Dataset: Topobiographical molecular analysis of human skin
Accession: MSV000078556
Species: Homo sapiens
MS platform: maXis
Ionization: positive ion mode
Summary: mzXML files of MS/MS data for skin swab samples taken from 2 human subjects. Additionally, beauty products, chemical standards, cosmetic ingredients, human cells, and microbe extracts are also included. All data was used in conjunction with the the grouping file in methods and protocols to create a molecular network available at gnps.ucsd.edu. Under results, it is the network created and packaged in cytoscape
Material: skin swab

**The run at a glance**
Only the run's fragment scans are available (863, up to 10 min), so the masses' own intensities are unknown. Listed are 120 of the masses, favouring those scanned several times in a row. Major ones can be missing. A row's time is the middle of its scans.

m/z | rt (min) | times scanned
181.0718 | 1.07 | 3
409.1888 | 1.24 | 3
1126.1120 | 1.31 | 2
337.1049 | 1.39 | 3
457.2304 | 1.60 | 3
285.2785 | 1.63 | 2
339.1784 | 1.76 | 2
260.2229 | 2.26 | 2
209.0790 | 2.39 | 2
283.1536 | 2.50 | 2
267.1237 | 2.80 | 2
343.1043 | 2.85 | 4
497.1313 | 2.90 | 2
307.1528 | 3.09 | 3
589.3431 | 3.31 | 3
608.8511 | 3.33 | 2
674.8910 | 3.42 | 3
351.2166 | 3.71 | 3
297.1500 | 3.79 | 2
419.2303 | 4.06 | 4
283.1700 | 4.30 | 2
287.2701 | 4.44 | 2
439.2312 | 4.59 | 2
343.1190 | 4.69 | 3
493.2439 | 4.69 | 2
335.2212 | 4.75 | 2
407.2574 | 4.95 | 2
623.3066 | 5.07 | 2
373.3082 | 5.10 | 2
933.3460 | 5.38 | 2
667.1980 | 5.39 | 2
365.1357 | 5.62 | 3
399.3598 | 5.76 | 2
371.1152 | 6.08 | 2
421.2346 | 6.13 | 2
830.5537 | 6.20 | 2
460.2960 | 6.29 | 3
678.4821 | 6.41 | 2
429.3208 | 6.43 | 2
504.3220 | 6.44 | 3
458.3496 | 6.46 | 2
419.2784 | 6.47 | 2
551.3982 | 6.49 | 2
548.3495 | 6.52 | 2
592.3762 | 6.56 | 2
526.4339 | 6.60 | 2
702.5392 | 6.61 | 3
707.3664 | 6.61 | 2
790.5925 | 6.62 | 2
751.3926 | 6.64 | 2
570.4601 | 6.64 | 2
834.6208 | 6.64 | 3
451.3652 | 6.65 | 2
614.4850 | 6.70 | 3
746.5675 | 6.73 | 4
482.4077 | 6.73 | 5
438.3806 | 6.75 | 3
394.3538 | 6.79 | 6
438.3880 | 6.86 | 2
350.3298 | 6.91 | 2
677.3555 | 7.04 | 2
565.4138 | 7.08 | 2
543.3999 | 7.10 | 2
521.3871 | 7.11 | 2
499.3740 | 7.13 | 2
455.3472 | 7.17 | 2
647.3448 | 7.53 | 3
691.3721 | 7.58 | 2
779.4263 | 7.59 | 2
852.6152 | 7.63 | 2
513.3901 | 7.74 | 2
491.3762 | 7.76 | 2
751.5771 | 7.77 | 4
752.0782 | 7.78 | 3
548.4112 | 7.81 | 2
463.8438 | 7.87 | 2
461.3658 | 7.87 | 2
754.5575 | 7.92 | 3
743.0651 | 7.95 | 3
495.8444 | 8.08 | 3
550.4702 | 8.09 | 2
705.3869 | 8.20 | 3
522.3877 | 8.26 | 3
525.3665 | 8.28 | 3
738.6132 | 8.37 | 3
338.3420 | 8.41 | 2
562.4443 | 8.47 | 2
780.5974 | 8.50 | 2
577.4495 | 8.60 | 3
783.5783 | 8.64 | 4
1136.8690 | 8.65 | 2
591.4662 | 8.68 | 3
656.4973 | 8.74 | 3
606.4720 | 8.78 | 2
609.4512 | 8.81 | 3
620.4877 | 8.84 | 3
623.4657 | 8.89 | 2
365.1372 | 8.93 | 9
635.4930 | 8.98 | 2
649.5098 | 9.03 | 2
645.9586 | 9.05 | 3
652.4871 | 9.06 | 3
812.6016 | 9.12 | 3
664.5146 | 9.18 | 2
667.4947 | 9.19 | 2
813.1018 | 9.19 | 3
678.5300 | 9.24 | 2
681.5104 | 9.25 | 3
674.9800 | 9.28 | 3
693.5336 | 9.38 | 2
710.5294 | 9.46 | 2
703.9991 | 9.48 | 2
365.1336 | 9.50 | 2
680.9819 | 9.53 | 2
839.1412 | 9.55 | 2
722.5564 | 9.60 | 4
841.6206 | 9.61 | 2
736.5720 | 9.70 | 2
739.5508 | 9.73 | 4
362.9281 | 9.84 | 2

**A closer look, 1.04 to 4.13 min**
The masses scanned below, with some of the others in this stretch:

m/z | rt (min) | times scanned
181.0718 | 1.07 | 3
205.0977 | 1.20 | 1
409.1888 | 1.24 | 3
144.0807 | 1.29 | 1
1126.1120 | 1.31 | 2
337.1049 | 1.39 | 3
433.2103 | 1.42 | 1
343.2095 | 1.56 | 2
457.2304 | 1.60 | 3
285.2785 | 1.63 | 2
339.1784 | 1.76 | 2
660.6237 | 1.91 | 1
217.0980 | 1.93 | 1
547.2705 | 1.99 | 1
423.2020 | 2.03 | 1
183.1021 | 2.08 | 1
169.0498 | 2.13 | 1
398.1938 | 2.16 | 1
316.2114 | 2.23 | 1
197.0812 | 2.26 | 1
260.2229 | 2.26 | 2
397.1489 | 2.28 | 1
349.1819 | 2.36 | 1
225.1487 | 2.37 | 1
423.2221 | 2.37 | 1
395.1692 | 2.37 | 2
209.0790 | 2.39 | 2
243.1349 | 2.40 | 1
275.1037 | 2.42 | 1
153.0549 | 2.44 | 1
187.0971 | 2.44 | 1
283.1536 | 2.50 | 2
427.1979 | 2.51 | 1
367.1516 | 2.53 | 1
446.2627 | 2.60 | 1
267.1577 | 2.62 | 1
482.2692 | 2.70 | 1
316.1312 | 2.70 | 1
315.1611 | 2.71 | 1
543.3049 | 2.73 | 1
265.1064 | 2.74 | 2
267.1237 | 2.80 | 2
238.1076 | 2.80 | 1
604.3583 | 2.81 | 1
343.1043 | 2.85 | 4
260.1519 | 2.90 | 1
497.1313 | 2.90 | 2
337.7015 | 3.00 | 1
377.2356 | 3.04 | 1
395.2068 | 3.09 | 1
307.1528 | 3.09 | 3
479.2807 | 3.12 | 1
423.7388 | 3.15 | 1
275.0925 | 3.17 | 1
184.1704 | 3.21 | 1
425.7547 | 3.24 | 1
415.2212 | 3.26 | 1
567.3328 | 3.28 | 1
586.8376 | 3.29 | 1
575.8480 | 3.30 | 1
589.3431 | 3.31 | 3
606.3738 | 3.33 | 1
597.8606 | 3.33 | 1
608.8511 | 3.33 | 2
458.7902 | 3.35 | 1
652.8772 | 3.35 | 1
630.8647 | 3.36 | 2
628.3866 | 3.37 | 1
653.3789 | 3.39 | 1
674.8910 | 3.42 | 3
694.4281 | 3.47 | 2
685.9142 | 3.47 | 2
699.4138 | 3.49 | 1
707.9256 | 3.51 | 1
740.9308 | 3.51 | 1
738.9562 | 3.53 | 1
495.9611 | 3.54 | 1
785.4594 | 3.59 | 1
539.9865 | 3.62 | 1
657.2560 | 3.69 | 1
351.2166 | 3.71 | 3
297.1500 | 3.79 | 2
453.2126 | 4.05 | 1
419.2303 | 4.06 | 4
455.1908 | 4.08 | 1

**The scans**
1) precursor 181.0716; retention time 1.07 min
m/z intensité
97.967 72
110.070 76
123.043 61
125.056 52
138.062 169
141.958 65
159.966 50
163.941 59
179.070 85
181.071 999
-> Ion formula probably C7H9N4O2+.

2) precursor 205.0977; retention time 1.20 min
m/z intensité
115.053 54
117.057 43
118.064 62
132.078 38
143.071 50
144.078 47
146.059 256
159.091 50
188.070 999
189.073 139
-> [M+H]+ of C11H12N2O2, probably Tryptophan, NC(Cc1c[nH]c2ccccc12)C(=O)O. Confidence 0.83.
Ranked candidates for C11H12N2O2 [M+H]+: 0.83 Tryptophan, NC(Cc1c[nH]c2ccccc12)C(=O)O; 0.17 not listed
Assigned peaks: m/z 188.070 C11H10NO2+ loss of NH3; m/z 159.091 C10H11N2+ tryptophan immonium; m/z 146.059 C9H8NO+ loss of C2H5NO; m/z 144.078 C10H10N+ loss of CH3NO2; m/z 118.064 C8H8N+ loss of C3H5NO2; m/z 115.053 C9H7+ loss of C2H6N2O2

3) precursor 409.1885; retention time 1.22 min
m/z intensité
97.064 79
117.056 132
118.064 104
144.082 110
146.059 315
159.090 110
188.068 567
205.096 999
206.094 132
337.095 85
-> Elutes with scan 2, and the two masses fit one molecule, C11H12N2O2, as [M+H]+ there and [2M+H]+ here. That would make the ion C22H25N4O4+.
Assigned peaks: m/z 337.095 C17H13N4O4+ loss of C5H12; m/z 206.094 C15H12N+; m/z 205.096 C11H13N2O2+; m/z 159.090 C10H11N2+; m/z 146.059 C9H8NO+; m/z 144.082 C10H10N+; m/z 118.064 C8H8N+; m/z 97.064 C6H9O+

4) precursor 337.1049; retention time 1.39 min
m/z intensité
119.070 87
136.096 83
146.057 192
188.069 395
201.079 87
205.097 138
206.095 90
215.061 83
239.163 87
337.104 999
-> Likely formula C15H16N2O7 ([M+H]+, ion C15H17N2O7+). Confidence 0.71.
Ranked candidates for C15H16N2O7 [M+H]+: 0.14 O=C(O)C(Cc1c[nH]c2ccccc12)NC(=O)C(O)C(O)C(=O)O (in silico); 0.86 not listed
Assigned peaks: m/z 337.104 C15H17N2O7+ (precursor); m/z 205.097 C11H13N2O2+ loss of C4H4O5; m/z 188.069 C11H10NO2+ loss of C4H7NO5; m/z 119.070 C5H11O3+

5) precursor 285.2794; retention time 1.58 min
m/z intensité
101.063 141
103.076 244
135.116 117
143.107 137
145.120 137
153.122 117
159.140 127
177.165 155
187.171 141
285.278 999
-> Ion formula probably C18H37O2+.

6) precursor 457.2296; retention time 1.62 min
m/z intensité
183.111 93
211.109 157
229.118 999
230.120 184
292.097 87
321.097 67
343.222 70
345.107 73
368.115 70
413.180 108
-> [2M+H]+ of C10H16N2O4; a weak lead is Pyroglutamylvaline, CC(C)C(NC(=O)C1CCC(=O)N1)C(=O)O or something close to it. This ion alone may not settle the call. Confidence 0.56.
Assigned peaks: m/z 343.222 C17H31N2O5+ loss of C3H2N2O3; m/z 229.118 C10H17N2O4+; m/z 183.111 C9H15N2O2+

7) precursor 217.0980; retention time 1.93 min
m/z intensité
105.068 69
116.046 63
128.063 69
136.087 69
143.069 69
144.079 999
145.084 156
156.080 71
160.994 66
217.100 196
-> Ion formula probably C12H13N2O2+. Confidence 0.87.
Assigned peaks: m/z 156.080 C11H10N+ loss of CH3NO2; m/z 144.079 C10H10N+ loss of C2H3NO2; m/z 105.068 C8H9+ loss of C4H4N2O2

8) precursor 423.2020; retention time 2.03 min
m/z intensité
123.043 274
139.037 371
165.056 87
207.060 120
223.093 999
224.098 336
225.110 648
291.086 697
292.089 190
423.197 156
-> Ion formula probably C20H32NaO8+. This scan alone may not settle the call. Confidence 0.75.
Assigned peaks: m/z 423.197 C20H32NaO8+ (precursor); m/z 291.086 C13H16NaO6+ loss of C7H16O2; m/z 207.060 C9H12NaO4+; m/z 165.056 C9H9O3+

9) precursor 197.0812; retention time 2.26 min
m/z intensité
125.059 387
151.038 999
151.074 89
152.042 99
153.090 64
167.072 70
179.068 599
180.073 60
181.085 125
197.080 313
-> [M+H]+ of C10H12O4; best candidate, uncertain: beta-Hydroxypropiovanillone, COc1cc(C(=O)CCO)ccc1O. Confidence 0.55. Class: Organooxygen compounds.
Ranked candidates for C10H12O4 [M+H]+: 0.55 beta-Hydroxypropiovanillone, COc1cc(C(=O)CCO)ccc1O; 0.03 3-hydroxy-1-(3-hydroxy-4-methoxyphenyl)propan-1-one, COc1ccc(C(=O)CCO)cc1O; 0.42 not listed
Assigned peaks: m/z 197.080 C10H13O4+ (precursor); m/z 179.068 C10H11O3+ loss of H2O; m/z 153.090 C9H13O2+ loss of CO2; m/z 151.074 C9H11O2+ loss of CH2O2; m/z 151.038 C8H7O3+ loss of C2H6O; m/z 125.059 C7H9O2+ loss of C3H4O2

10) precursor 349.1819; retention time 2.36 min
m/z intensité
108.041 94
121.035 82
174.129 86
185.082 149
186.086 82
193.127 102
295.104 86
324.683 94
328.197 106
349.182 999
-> Ion formula C14H30NaO8+; adduct and structure open. This ion alone may not settle the call.

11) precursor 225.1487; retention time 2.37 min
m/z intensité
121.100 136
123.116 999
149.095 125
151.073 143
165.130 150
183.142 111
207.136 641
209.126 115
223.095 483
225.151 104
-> Ion formula probably C13H21O3+. Confidence 0.84.
Assigned peaks: m/z 207.136 C13H19O2+ loss of H2O; m/z 151.073 C9H11O2+ loss of C4H10O; m/z 149.095 C10H13O+ loss of C3H8O2; m/z 123.116 C9H15+ loss of C4H6O3; m/z 121.100 C9H13+ loss of C4H8O3

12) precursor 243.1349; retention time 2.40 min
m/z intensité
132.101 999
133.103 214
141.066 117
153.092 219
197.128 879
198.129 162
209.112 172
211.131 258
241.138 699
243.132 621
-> Likely formula C11H18N2O4 ([M+H]+, ion C11H19N2O4+). This scan alone may not settle the call. Confidence 0.71.
Ranked candidates for C11H18N2O4 [M+H]+: 0.27 Pyroglutamylleucine, CC(C)CC(NC(=O)C1CCC(=O)N1)C(=O)O; 0.06 PyroglutamylIsoleucine, CCC(C)C(NC(=O)C1CCC(=O)N1)C(=O)O; 0.67 not listed
Assigned peaks: m/z 243.132 C11H19N2O4+ (precursor); m/z 197.128 C10H17N2O2+ loss of CH2O2; m/z 153.092 C9H13O2+ loss of C2H6N2O2; m/z 141.066 C6H9N2O2+ loss of C5H10O2; m/z 132.101 C6H14NO2+ loss of C5H5NO2

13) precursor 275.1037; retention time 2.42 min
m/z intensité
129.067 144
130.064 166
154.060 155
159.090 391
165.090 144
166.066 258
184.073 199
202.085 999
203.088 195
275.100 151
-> Likely formula C14H14N2O4 ([M+H]+, ion C14H15N2O4+). This scan alone may not settle the call. Confidence 0.82.
Ranked candidates for C14H14N2O4 [M+H]+: 0.12 CC1(C(=O)O)NC(C(=O)O)Cc2c1[nH]c1ccccc21; 0.09 O=C(O)CC1NC(C(=O)O)Cc2c1[nH]c1ccccc21 (in silico); 0.79 not listed
Assigned peaks: m/z 275.100 C14H15N2O4+ (precursor); m/z 202.085 C12H12NO2+ loss of C2H3NO2; m/z 166.066 C12H8N+ loss of C2H7NO4; m/z 165.090 C10H13O2+ loss of C4H2N2O2; m/z 159.090 C10H11N2+ loss of C4H4O4; m/z 130.064 C9H8N+ loss of C5H7NO4; m/z 129.067 C10H9+ loss of C4H6N2O4

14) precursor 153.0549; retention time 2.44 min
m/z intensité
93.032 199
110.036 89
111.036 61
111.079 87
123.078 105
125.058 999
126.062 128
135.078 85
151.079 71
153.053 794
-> Likely formula C8H8O3 ([M+H]+, ion C8H9O3+). Confidence 0.90.
Ranked candidates for C8H8O3 [M+H]+: 0.07 Vanillin, COc1cc(C=O)ccc1O; 0.05 (5-hydroxy-2-methylphenyl) formate, Cc1ccc(O)cc1OC=O; 0.04 3a,7a-dihydro-1,3-benzodioxole-5-carbaldehyde, O=CC1=CC2OCOC2C=C1; 0.84 not listed
Assigned peaks: m/z 153.053 C8H9O3+ (precursor); m/z 125.058 C7H9O2+ loss of CO; m/z 93.032 C6H5O+ loss of C2H4O2

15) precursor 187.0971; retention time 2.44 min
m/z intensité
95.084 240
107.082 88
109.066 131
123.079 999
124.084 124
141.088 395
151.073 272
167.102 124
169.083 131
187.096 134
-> Likely formula C9H14O4 ([M+H]+, ion C9H15O4+). This scan alone may not settle the call. Confidence 0.76.
Assigned peaks: m/z 187.096 C9H15O4+ (precursor); m/z 169.083 C9H13O3+ loss of H2O; m/z 151.073 C9H11O2+ loss of 2 H2O; m/z 141.088 C8H13O2+ loss of CH2O2; m/z 123.079 C8H11O+ loss of CH2O2 + H2O; m/z 109.066 C7H9O+ loss of C2H6O3; m/z 95.084 C7H11+ loss of C2H4O4

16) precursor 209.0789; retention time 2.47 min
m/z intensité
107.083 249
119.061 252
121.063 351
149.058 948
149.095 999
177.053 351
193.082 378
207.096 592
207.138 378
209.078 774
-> Appears at about the same time as scan 15, and together they fit one molecule, C9H14O4, as [M+H]+ there and [M+Na]+ here. Going by this scan only: Ion formula probably C11H13O4+. Confidence 0.87.
Ranked candidates: 0.25 Genipin, COC(=O)C1=COC(O)C2C(CO)=CCC12 as [M+H-H2O]+; 0.04 COC(=O)C1=COC2OCC3=CCC1C32 as [M+H]+; 0.71 not listed
Assigned peaks: m/z 209.078 C11H13O4+ (precursor); m/z 177.053 C10H9O3+ loss of CH4O; m/z 149.058 C9H9O2+ loss of C2H4O2; m/z 121.063 C8H9O+ loss of C3H4O3

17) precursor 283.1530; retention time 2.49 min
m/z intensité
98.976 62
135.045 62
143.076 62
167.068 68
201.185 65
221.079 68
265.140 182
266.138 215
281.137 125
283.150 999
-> Ion formula probably C15H23O5+. This scan alone may not settle the call.

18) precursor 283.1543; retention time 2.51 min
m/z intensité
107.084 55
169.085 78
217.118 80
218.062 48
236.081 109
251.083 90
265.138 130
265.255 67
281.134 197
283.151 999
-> Ion formula probably C15H23O5+. This scan alone may not settle the call.

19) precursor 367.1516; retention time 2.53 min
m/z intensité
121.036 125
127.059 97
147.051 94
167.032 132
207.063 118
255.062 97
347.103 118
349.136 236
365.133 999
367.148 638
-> Ion formula probably C20H24NaO5+. This ion alone may not settle the call.

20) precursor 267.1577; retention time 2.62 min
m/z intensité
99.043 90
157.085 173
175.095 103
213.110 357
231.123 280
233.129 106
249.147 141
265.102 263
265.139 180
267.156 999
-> Ion formula probably C15H23O4+. This scan alone may not settle the call.

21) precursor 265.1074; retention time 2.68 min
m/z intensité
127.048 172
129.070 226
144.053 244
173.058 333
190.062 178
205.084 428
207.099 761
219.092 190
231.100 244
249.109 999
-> Ion formula probably C14H17O5+. This scan alone may not settle the call.

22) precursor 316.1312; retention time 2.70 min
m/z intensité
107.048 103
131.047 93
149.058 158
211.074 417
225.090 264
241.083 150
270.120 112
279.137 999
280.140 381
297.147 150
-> Reads as metal adduct ion. Confidence 0.56.

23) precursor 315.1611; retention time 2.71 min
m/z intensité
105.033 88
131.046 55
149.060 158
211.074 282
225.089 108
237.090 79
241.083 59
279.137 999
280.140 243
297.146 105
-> Likely formula C19H22O4 ([M+H]+, ion C19H23O4+). Confidence 0.83.
Assigned peaks: m/z 297.146 C19H21O3+ loss of H2O; m/z 279.137 C19H19O2+ loss of 2 H2O; m/z 241.083 C15H13O3+ loss of C4H10O; m/z 237.090 C16H13O2+; m/z 225.089 C15H13O2+ loss of C4H10O2; m/z 211.074 C14H11O2+ loss of C5H12O2; m/z 149.060 C9H9O2+ loss of C10H14O2; m/z 105.033 C7H5O+

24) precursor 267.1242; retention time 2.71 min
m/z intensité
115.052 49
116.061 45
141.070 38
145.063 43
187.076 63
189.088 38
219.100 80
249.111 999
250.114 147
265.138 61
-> Ion formula probably C14H19O5+. This scan alone may not settle the call. Confidence 0.64.
Assigned peaks: m/z 249.111 C14H17O4+ loss of H2O; m/z 219.100 C13H15O3+ loss of CH4O2; m/z 187.076 C12H11O2+; m/z 145.063 C10H9O+ loss of C4H10O4; m/z 115.052 C9H7+ loss of C5H12O5

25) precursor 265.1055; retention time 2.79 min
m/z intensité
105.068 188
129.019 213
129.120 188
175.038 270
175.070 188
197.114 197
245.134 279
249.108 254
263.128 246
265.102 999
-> Ion formula probably C14H17O5+. This scan alone may not settle the call. Much of the strong signal is not assigned to this ion.

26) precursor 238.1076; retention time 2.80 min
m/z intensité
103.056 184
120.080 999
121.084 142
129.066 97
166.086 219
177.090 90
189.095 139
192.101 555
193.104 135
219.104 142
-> Likely N-lactoyl-phenylalanine, CC(O)C(=O)NC(Cc1ccccc1)C(=O)O or a close isomer (C12H15NO4, [M+H]+). Confidence 0.75. Class: Carboxylic acids and derivatives.
Ranked candidates for C12H15NO4 [M+H]+: 0.43 N-lactoyl-phenylalanine, CC(O)C(=O)NC(Cc1ccccc1)C(=O)O; 0.06 2-[(2-methoxyacetyl)amino]-3-phenylpropanoic acid, COCC(=O)NC(Cc1ccccc1)C(=O)O; 0.04 2-(ethoxycarbonylamino)-3-phenylpropanoic acid, CCOC(=O)NC(Cc1ccccc1)C(=O)O; 0.47 not listed
Assigned peaks: m/z 192.101 C11H14NO2+ loss of CH2O2; m/z 177.090 C11H13O2+ loss of CH3NO2; m/z 166.086 C9H12NO2+ loss of C3H4O2; m/z 120.080 C8H10N+ loss of C4H6O4

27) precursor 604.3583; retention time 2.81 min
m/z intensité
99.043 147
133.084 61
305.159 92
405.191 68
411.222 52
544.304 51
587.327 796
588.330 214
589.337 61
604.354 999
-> Ion formula probably C26H54NO14+. This scan alone may not settle the call. Confidence 0.52.
Assigned peaks: m/z 604.354 C26H54NO14+ (precursor); m/z 587.327 C26H51O14+ loss of NH3; m/z 411.222 C18H35O10+ loss of C8H19NO4; m/z 405.191 C15H33O12+ loss of C11H21NO2; m/z 305.159 C14H25O7+; m/z 133.084 C6H13O3+; m/z 99.043 C5H7O2+

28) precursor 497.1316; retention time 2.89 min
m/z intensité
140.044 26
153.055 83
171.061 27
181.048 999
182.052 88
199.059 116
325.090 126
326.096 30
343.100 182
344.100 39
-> Likely formula C22H24O13 ([M+H]+, ion C22H25O13+). Confidence 0.96.
Ranked candidates for C22H24O13 [M+H]+: 0.24 COc1cc(C(=O)OCC2OC(Oc3ccc(O)c(C(=O)O)c3)C(O)C(O)C2O)cc(OC)c1O; 0.76 not listed
Assigned peaks: m/z 343.100 C15H19O9+ loss of C7H6O4; m/z 325.090 C15H17O8+ loss of C7H8O5; m/z 199.059 C9H11O5+; m/z 181.048 C9H9O4+; m/z 153.055 C8H9O3+

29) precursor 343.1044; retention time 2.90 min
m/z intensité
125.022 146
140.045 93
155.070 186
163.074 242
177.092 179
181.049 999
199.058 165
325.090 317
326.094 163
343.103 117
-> Likely formula C15H20O10 ([M+H-H2O]+, ion C15H19O9+). This scan alone may not settle the call. Confidence 0.83.
Ranked candidates: 0.43 COc1cc(C(=O)OCC2OC(O)C(O)C(O)C2O)cc(OC)c1O as [M+H-H2O]+; 0.04 COc1cc2cc(OC)c1OC1OC(COC2=O)C(O)C(O)C1O as [M+H]+; 0.04 COc1cc(C(=O)OC2C(O)OC(CO)C(O)C2O)cc(OC)c1O as [M+H-H2O]+; 0.03 COc1cc(C(=O)OCC(O)C(O)C(O)C(O)C=O)cc(OC)c1O as [M+H-H2O]+ (in silico); 0.46 not listed
Assigned peaks: m/z 343.103 C15H19O9+ (precursor); m/z 325.090 C15H17O8+ loss of H2O; m/z 199.058 C9H11O5+ loss of C6H8O4; m/z 181.049 C9H9O4+ loss of C6H10O5; m/z 177.092 C11H13O2+ loss of C4H6O7; m/z 163.074 C10H11O2+ loss of C5H8O7; m/z 155.070 C8H11O3+ loss of C7H8O6; m/z 125.022 C6H5O3+

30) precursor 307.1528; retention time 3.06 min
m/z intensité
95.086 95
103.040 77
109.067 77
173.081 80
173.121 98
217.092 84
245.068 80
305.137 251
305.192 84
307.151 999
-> Ion formula probably C15H24NaO5+. This ion alone may not settle the call.

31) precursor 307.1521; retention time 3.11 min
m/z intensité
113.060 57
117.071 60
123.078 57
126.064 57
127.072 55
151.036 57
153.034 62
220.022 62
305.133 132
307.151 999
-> Ion formula probably C15H24NaO5+.

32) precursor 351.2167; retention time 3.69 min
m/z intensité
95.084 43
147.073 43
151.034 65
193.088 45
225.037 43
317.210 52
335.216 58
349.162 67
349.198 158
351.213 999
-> Ion formula probably C20H31O5+.

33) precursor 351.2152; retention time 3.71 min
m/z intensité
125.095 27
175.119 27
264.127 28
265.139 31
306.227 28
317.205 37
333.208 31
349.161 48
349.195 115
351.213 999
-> Ion formula probably C18H32NaO5+. This ion alone may not settle the call.

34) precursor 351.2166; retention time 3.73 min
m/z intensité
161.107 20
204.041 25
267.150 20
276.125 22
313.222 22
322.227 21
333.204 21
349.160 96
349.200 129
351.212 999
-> Ion formula probably C18H32NaO5+. This ion alone may not settle the call.

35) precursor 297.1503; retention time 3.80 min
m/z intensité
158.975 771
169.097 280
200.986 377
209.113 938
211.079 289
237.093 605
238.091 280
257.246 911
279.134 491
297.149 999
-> Ion formula probably C19H21O3+. This scan alone may not settle the call.

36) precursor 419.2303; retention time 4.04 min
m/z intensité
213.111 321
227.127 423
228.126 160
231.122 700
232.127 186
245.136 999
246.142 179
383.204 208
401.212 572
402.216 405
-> Ion formula probably C20H35O9+.
Assigned peaks: m/z 401.212 C20H33O8+ loss of H2O; m/z 383.204 C20H31O7+ loss of 2 H2O; m/z 245.136 C12H21O5+ loss of C8H14O4; m/z 231.122 C11H19O5+ loss of C9H16O4; m/z 227.127 C12H19O4+ loss of C8H16O5; m/z 213.111 C11H17O4+

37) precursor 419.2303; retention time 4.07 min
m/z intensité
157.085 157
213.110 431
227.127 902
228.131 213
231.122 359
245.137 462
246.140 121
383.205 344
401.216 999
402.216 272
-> Ion formula probably C20H35O9+.
Assigned peaks: m/z 401.216 C20H33O8+ loss of H2O; m/z 383.205 C20H31O7+ loss of 2 H2O; m/z 245.137 C12H21O5+ loss of C8H14O4; m/z 231.122 C11H19O5+ loss of C9H16O4; m/z 227.127 C12H19O4+ loss of C8H16O5; m/z 213.110 C11H17O4+; m/z 157.085 C8H13O3+

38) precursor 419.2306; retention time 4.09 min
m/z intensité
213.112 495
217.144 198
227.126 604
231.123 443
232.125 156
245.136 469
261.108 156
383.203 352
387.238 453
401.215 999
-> Ion formula probably C20H35O9+.
Assigned peaks: m/z 401.215 C20H33O8+ loss of H2O; m/z 383.203 C20H31O7+ loss of 2 H2O; m/z 245.136 C12H21O5+ loss of C8H14O4; m/z 231.123 C11H19O5+ loss of C9H16O4; m/z 227.126 C12H19O4+ loss of C8H16O5; m/z 217.144 C11H21O4+; m/z 213.112 C11H17O4+

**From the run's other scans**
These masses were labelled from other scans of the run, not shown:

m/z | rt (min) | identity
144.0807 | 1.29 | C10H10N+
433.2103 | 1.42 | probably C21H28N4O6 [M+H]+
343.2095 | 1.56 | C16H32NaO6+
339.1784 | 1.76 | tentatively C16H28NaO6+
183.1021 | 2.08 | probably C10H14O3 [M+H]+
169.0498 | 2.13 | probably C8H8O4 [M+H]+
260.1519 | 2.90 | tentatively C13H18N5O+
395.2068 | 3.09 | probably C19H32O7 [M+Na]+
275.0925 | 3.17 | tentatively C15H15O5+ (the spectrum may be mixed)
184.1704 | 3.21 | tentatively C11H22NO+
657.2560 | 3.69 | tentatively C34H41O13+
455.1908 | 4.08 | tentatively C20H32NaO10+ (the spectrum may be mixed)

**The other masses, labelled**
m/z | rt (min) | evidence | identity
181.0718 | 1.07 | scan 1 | tentatively C7H9N4O2+
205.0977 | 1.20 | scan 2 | likely Tryptophan, C11H12N2O2 [M+H]+
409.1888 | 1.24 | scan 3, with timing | probably [2M+H]+ of the molecule that gives 205.0977 (likely Tryptophan)
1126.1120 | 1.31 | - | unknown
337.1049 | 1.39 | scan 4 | probably C15H16N2O7 [M+H]+
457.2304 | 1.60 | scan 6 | tentatively Pyroglutamylvaline or an isomer, C10H16N2O4 [2M+H]+
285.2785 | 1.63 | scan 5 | tentatively C18H37O2+
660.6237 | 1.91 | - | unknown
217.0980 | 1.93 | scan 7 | tentatively C12H13N2O2+
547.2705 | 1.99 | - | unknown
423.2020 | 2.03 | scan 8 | tentatively C20H32NaO8+
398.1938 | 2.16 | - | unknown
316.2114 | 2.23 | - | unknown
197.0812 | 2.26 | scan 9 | tentatively beta-Hydroxypropiovanillone, C10H12O4 [M+H]+
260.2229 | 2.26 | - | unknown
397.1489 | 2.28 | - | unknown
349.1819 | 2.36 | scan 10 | probably C14H30NaO8+
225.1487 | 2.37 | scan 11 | tentatively C13H21O3+
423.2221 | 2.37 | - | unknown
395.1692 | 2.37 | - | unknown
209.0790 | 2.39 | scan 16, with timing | tentatively C11H13O4+, though it may just be [M+Na]+ of the molecule that gives 187.0971 (C9H14O4)
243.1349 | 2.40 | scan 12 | probably C11H18N2O4 [M+H]+
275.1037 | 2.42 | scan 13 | probably C14H14N2O4 [M+H]+
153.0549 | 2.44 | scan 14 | probably C8H8O3 [M+H]+
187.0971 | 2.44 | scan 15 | probably C9H14O4 [M+H]+
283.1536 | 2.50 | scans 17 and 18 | tentatively C15H23O5+
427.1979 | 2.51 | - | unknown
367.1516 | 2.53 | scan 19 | tentatively C20H24NaO5+
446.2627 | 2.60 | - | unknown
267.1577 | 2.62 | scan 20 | tentatively C15H23O4+
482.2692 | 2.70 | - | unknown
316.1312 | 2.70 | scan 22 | probably a metal adduct ion
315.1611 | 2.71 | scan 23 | probably C19H22O4 [M+H]+
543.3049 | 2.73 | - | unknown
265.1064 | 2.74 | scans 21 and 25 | tentatively C14H17O5+
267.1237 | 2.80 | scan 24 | tentatively C14H19O5+
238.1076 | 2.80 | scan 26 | likely N-lactoyl-phenylalanine or an isomer, C12H15NO4 [M+H]+
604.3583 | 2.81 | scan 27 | tentatively C26H54NO14+
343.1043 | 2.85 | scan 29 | probably C15H20O10 [M+H-H2O]+
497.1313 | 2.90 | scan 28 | probably C22H24O13 [M+H]+
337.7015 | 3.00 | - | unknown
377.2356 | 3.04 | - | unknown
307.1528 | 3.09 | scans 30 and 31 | tentatively C15H24NaO5+
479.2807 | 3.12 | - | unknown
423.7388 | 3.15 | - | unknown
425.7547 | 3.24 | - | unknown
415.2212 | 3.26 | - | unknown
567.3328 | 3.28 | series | likely a PEG-type polymer or detergent, in a series 44.026 Da apart in neutral mass
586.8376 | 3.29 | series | likely a PEG-type polymer or detergent, in a series 44.026 Da apart in neutral mass
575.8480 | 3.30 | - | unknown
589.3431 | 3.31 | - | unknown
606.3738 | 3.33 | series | likely a PEG-type polymer or detergent, in a series 44.026 Da apart in neutral mass
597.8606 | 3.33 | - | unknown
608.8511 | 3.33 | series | likely a PEG-type polymer or detergent, in a series 44.026 Da apart in neutral mass
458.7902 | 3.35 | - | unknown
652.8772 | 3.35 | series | likely a PEG-type polymer or detergent, in a series 44.026 Da apart in neutral mass
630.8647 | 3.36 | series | likely a PEG-type polymer or detergent, in a series 44.026 Da apart in neutral mass
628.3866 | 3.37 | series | likely a PEG-type polymer or detergent, in a series 44.026 Da apart in neutral mass
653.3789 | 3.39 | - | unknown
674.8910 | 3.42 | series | likely a PEG-type polymer or detergent, in a series 44.026 Da apart in neutral mass
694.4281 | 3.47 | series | likely a PEG-type polymer or detergent, in a series 44.026 Da apart in neutral mass
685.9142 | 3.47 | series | likely a PEG-type polymer or detergent, in a series 44.026 Da apart in neutral mass
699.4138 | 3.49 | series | likely a PEG-type polymer or detergent, in a series 44.026 Da apart in neutral mass
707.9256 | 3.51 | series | likely a PEG-type polymer or detergent, in a series 44.026 Da apart in neutral mass
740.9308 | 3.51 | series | likely a PEG-type polymer or detergent, in a series 44.026 Da apart in neutral mass
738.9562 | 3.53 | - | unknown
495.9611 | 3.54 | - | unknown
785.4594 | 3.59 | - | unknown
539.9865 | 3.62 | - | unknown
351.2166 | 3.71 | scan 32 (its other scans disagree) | tentatively C20H31O5+
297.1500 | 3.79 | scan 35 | tentatively C19H21O3+
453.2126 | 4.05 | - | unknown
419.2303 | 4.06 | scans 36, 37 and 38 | tentatively C20H35O9+

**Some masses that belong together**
- At 1.20 min, 2 masses probably come from one molecule, likely Tryptophan (C11H12N2O2): 205.0977 [M+H]+ and 409.1888 [2M+H]+.